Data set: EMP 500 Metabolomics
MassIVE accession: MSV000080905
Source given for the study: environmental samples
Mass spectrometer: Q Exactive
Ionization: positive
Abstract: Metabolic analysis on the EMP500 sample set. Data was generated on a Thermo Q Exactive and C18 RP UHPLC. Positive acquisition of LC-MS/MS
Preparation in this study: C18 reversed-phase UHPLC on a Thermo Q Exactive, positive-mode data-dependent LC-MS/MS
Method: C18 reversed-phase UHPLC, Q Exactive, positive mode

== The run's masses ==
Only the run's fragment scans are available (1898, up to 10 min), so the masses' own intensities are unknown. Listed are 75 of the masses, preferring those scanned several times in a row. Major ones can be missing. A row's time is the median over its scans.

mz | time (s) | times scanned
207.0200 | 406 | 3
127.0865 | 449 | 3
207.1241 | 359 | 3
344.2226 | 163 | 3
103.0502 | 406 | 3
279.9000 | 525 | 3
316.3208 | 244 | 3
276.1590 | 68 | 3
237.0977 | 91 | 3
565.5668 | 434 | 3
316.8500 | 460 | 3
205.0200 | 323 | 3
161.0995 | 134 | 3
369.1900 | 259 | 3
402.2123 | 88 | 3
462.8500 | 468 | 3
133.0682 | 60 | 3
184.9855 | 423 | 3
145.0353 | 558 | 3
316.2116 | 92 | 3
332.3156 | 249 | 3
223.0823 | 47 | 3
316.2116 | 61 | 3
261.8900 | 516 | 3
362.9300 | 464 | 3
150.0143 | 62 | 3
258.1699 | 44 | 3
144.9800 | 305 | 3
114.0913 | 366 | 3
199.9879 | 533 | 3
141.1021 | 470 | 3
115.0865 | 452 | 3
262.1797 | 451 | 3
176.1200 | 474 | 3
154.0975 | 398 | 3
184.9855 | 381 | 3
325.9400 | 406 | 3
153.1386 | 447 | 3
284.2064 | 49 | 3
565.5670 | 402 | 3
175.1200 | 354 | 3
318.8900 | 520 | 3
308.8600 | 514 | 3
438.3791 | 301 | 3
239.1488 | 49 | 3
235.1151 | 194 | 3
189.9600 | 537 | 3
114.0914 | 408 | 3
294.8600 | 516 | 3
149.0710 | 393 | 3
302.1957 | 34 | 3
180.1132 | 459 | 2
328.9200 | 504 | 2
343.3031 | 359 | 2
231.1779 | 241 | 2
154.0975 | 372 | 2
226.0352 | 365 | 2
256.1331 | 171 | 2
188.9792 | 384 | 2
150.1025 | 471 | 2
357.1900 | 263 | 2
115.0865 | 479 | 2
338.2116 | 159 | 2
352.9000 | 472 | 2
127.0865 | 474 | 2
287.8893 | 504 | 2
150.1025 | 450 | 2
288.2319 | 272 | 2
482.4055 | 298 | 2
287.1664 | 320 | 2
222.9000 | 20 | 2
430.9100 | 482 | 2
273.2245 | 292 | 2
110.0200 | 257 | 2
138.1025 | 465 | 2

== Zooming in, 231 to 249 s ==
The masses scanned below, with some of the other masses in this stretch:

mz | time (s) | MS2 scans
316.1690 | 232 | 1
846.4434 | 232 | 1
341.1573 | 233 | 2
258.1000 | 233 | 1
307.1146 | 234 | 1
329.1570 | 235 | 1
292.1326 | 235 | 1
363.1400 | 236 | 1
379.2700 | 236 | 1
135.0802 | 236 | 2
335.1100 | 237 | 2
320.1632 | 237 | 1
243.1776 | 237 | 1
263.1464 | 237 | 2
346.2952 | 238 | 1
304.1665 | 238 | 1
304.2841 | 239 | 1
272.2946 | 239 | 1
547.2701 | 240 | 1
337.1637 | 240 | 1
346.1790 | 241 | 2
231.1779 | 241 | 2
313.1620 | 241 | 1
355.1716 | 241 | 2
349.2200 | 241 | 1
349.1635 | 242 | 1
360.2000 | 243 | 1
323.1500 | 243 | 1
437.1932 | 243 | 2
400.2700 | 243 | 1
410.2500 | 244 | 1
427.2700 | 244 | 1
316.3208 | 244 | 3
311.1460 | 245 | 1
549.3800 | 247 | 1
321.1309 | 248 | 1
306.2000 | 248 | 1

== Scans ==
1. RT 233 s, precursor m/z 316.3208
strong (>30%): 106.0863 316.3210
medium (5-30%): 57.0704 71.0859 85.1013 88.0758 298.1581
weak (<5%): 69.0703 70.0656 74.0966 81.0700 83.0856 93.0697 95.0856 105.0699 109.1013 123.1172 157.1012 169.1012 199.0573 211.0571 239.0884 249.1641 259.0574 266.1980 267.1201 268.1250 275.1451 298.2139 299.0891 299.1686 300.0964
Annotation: Ion formula probably C19H42NO2+.
Fragment ions: 57.0704 C4H9+; 69.0703 C5H9+; 70.0656 C4H8N+; 71.0859 C5H11+; 81.0700 C6H9+; 83.0856 C6H11+; 85.1013 C6H13+; 88.0758 C4H10NO+; 95.0856 C7H11+; 106.0863 C4H12NO2+; 123.1172 C9H15+; 316.3210 precursor
Ranked candidates for C19H38O2 [M+NH4]+: FA 19:0, CCCCCCCCCCCCCCCCCCC(=O)O 0.26; Methyl stearate, CCCCCCCCCCCCCCCCCC(=O)OC 0.12; other 0.62

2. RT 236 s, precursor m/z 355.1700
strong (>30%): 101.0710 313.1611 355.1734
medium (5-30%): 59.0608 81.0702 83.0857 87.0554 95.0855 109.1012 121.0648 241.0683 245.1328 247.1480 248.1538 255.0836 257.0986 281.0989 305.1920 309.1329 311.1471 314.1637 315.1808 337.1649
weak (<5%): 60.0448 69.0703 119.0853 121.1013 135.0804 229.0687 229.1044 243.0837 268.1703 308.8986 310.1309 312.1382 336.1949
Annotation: By mass alone: 135.0804 C9H11O+, 121.1013 C9H13+, 121.0648 C8H9O+, 119.0853 C9H11+, 109.1012 C8H13+, 101.0710 C4H9N2O+, 95.0855 C7H11+, 87.0554 C3H7N2O+, 83.0857 C6H11+, 81.0702 C6H9+, 69.0703 C5H9+, 60.0448 C2H6NO+, 59.0608 C2H7N2+.

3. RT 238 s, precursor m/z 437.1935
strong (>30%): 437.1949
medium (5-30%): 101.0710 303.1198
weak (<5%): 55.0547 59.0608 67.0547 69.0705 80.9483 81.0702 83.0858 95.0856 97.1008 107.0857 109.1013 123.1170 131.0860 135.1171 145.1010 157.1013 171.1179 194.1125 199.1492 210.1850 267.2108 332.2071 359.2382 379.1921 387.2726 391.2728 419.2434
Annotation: Ion formula probably C24H30NaO6+.
Fragment ions: 55.0547 C4H7+; 67.0547 C5H7+; 69.0705 C5H9+; 81.0702 C6H9+; 83.0858 C6H11+; 95.0856 C7H11+; 97.1008 C7H13+; 107.0857 C8H11+; 109.1013 C8H13+; 123.1170 C9H15+; 131.0860 C10H11+; 135.1171 C10H15+; 145.1010 C11H13+; 157.1013 C12H13+; 171.1179 C13H15+; 199.1492 C15H19+; 267.2108 C20H27+; 303.1198 C15H20NaO5+; 379.1921 C24H27O4+; 437.1949 precursor

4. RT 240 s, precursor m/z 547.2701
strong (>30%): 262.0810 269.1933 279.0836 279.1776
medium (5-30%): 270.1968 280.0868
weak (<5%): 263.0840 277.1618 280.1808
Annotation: Ion formula probably C32H44NaO2S2+. This ion alone may not settle the call.
Fragment ions: 262.0810 C18H14S+•; 269.1933 C16H29OS+; 279.0836 C18H15OS+; 279.1776 C17H27OS+

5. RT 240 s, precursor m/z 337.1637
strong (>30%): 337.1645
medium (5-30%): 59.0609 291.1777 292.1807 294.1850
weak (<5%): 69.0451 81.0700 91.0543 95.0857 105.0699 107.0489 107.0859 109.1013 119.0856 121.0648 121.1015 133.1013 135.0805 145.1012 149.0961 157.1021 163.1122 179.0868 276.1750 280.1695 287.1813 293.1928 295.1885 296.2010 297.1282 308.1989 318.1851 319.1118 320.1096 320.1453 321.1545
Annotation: Ion formula probably C18H25O6+. This spectrum alone may not be enough to confirm it.

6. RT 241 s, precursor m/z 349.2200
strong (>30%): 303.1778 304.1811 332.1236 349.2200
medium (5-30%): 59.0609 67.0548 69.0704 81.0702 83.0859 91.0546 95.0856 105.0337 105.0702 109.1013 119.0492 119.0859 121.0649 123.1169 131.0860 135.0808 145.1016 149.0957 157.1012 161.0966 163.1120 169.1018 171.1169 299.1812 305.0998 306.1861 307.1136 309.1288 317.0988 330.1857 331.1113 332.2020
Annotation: Mass differences fit C2H6O to 303.1778. By mass alone: 171.1169 C13H15+, 163.1120 C11H15O+, 157.1012 C12H13+, 145.1016 C11H13+, 135.0808 C9H11O+, 131.0860 C10H11+, 123.1169 C9H15+, 121.0649 C8H9O+, 119.0859 C9H11+, 109.1013 C8H13+, 105.0702 C8H9+, 95.0856 C7H11+, 91.0546 C7H7+, 83.0859 C6H11+, 81.0702 C6H9+, 69.0704 C5H9+, 67.0548 C5H7+, 59.0609 C2H7N2+.

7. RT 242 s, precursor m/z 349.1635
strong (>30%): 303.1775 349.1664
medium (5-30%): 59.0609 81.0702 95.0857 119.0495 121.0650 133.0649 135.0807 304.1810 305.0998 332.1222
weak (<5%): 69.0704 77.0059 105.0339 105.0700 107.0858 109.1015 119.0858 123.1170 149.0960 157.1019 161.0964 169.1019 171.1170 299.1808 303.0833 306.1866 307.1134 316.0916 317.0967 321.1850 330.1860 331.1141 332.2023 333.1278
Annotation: By mass alone: 171.1170 C13H15+, 169.1019 C13H13+, 157.1019 C12H13+, 149.0960 C10H13O+, 135.0807 C9H11O+, 123.1170 C9H15+, 121.0650 C8H9O+, 119.0858 C9H11+, 109.1015 C8H13+, 107.0858 C8H11+, 105.0700 C8H9+, 95.0857 C7H11+, 81.0702 C6H9+, 69.0704 C5H9+, 59.0609 C2H7N2+.

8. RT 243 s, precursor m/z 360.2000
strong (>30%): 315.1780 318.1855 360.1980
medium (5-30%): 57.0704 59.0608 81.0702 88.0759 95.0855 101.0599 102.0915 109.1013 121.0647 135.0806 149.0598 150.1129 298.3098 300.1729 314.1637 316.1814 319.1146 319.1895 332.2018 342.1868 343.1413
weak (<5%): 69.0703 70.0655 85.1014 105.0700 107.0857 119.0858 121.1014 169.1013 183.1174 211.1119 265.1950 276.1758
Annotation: Mass differences fit CH3NO to 315.1780. By mass alone: 150.1129 C6H16NO3+, 135.0806 C9H11O+, 121.0647 C8H9O+, 109.1013 C8H13+, 102.0915 C5H12NO+, 101.0599 C5H9O2+, 95.0855 C7H11+, 88.0759 C4H10NO+, 81.0702 C6H9+, 59.0608 C2H7N2+, 57.0704 C4H9+.

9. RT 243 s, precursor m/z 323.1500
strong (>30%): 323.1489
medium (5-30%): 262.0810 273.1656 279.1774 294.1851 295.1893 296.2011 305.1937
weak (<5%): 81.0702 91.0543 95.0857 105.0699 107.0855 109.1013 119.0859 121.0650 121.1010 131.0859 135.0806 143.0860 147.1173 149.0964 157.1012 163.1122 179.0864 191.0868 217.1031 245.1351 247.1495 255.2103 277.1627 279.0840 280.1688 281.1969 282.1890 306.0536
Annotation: Mass differences fit C6H8O6 to 147.1173, C6H12O6 to 143.0860. By mass alone: 163.1122 C11H15O+, 157.1012 C12H13+, 149.0964 C10H13O+, 147.1173 C11H15+, 143.0860 C11H11+, 135.0806 C9H11O+, 131.0859 C10H11+, 121.1010 C9H13+, 121.0650 C8H9O+, 119.0859 C9H11+, 109.1013 C8H13+, 107.0855 C8H11+, 105.0699 C8H9+, 95.0857 C7H11+, 91.0543 C7H7+, 81.0702 C6H9+.

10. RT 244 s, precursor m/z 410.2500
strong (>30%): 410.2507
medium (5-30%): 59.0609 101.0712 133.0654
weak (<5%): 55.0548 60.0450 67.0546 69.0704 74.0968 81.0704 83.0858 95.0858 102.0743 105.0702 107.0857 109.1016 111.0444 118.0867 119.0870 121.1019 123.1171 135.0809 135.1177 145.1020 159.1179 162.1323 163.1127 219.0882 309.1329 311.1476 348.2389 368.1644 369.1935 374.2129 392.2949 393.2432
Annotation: By mass alone: 121.1019 C9H13+, 118.0867 C5H12NO2+, 111.0444 C6H7O2+, 109.1016 C8H13+, 107.0857 C8H11+, 105.0702 C8H9+, 101.0712 C4H9N2O+, 95.0858 C7H11+, 83.0858 C6H11+, 81.0704 C6H9+, 74.0968 C4H12N+, 69.0704 C5H9+, 59.0609 C2H7N2+, 55.0548 C4H7+.

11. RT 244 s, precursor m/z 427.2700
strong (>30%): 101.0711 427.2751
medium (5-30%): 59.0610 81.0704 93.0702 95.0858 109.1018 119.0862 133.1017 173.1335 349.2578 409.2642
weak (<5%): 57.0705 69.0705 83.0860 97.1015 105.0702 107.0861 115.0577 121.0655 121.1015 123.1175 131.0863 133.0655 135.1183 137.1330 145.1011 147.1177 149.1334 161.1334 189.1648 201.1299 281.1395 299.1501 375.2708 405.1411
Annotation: By mass alone: 133.1017 C10H13+, 131.0863 C10H11+, 123.1175 C9H15+, 121.0655 C8H9O+, 119.0862 C9H11+, 109.1018 C8H13+, 105.0702 C8H9+, 101.0711 C4H9N2O+, 95.0858 C7H11+, 93.0702 C7H9+, 81.0704 C6H9+, 69.0705 C5H9+, 59.0610 C2H7N2+.

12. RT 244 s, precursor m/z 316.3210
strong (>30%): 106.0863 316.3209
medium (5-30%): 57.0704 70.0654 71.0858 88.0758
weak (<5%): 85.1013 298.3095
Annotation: Ion formula C19H42NO2+; adduct and structure open.
Fragment ions: 57.0704 C4H9+; 71.0858 C5H11+; 85.1013 C6H13+; 316.3209 precursor

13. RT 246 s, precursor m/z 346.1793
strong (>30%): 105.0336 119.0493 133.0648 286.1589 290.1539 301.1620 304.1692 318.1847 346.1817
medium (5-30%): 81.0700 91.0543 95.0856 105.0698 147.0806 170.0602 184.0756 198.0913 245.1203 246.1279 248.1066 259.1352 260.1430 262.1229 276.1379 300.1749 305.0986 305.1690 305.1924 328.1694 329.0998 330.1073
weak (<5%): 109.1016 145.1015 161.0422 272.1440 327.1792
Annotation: Ion formula C23H24NO2+; adduct and structure open.
Fragment ions: 81.0700 C6H9+; 91.0543 C7H7+; 95.0856 C7H11+; 105.0336 C7H5O+; 105.0698 C8H9+; 109.1016 C8H13+; 119.0493 C8H7O+; 133.0648 C9H9O+; 145.1015 C11H13+; 147.0806 C10H11O+; 170.0602 C11H8NO+; 184.0756 C12H10NO+; 198.0913 C13H12NO+; 246.1279 C18H16N+; 248.1066 C17H14NO+; 259.1352 C19H17N+•; 260.1430 C19H18N+; 262.1229 C18H16NO+; 272.1440 C20H18N+; 276.1379 C19H18NO+; 286.1589 C21H20N+; 290.1539 C20H20NO+; 300.1749 C22H22N+; 304.1692 C21H22NO+; 318.1847 C22H24NO+; 328.1694 C23H22NO+; 346.1817 precursor

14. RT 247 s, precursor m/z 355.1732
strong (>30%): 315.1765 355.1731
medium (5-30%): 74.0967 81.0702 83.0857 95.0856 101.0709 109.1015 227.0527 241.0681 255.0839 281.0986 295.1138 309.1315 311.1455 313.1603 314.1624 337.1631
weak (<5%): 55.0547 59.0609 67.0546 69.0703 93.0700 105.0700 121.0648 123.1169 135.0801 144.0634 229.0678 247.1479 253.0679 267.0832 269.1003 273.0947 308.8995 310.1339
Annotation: Mass differences fit H2O to 337.1631, C2H6O to 309.1315. By mass alone: 123.1169 C9H15+, 121.0648 C8H9O+, 109.1015 C8H13+, 105.0700 C8H9+, 101.0709 C4H9N2O+, 95.0856 C7H11+, 93.0700 C7H9+, 83.0857 C6H11+, 81.0702 C6H9+, 74.0967 C4H12N+, 69.0703 C5H9+, 67.0546 C5H7+, 59.0609 C2H7N2+, 55.0547 C4H7+.

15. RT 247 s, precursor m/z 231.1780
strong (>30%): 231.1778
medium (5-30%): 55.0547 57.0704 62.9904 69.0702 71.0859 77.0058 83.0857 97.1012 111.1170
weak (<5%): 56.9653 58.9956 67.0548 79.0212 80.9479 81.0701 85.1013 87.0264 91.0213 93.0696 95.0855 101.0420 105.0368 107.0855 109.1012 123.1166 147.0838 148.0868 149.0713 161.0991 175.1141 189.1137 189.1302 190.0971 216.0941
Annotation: Ion C13H27OS+, likely [M+H]+ of C13H26OS; structure open.
Fragment ions: 55.0547 C4H7+; 57.0704 C4H9+; 62.9904 CH3OS+; 69.0702 C5H9+; 71.0859 C5H11+; 77.0058 C2H5OS+; 79.0212 C2H7OS+; 81.0701 C6H9+; 83.0857 C6H11+; 85.1013 C6H13+; 87.0264 C4H7S+; 91.0213 C3H7OS+; 95.0855 C7H11+; 97.1012 C7H13+; 101.0420 C5H9S+; 105.0368 C4H9OS+; 109.1012 C8H13+; 111.1170 C8H15+; 161.0991 C8H17OS+; 189.1302 C10H21OS+; 231.1778 precursor
Ranked candidates for C13H26OS [M+H]+: 1-sulfinyltridecane, CCCCCCCCCCCCC=S=O 0.11; other 0.89

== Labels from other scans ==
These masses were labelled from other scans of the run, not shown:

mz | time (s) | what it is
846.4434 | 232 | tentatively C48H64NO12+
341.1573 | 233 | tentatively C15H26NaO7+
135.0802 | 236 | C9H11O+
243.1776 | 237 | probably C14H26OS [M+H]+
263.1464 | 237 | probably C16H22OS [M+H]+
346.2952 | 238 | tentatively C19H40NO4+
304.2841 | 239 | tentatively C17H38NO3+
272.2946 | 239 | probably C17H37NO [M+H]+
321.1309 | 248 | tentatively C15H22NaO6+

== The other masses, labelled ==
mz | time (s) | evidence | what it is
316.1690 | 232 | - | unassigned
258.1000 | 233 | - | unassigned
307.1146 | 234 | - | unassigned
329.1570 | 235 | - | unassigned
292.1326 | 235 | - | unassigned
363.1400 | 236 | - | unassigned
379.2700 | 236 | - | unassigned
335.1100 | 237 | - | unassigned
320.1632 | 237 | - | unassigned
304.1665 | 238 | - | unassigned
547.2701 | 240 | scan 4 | tentatively C32H44NaO2S2+
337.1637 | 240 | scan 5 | tentatively C18H25O6+
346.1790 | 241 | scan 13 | C23H24NO2+
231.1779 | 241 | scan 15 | probably C13H26OS [M+H]+
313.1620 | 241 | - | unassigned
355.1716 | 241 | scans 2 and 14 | unassigned
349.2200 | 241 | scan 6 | unassigned
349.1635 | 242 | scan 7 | unassigned
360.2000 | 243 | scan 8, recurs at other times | unassigned (perhaps background, or a peak's tail)
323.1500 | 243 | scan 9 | unassigned
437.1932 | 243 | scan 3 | tentatively C24H30NaO6+
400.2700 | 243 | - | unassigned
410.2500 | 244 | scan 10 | unassigned
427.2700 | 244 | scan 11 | unassigned
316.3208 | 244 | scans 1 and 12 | tentatively C19H42NO2+
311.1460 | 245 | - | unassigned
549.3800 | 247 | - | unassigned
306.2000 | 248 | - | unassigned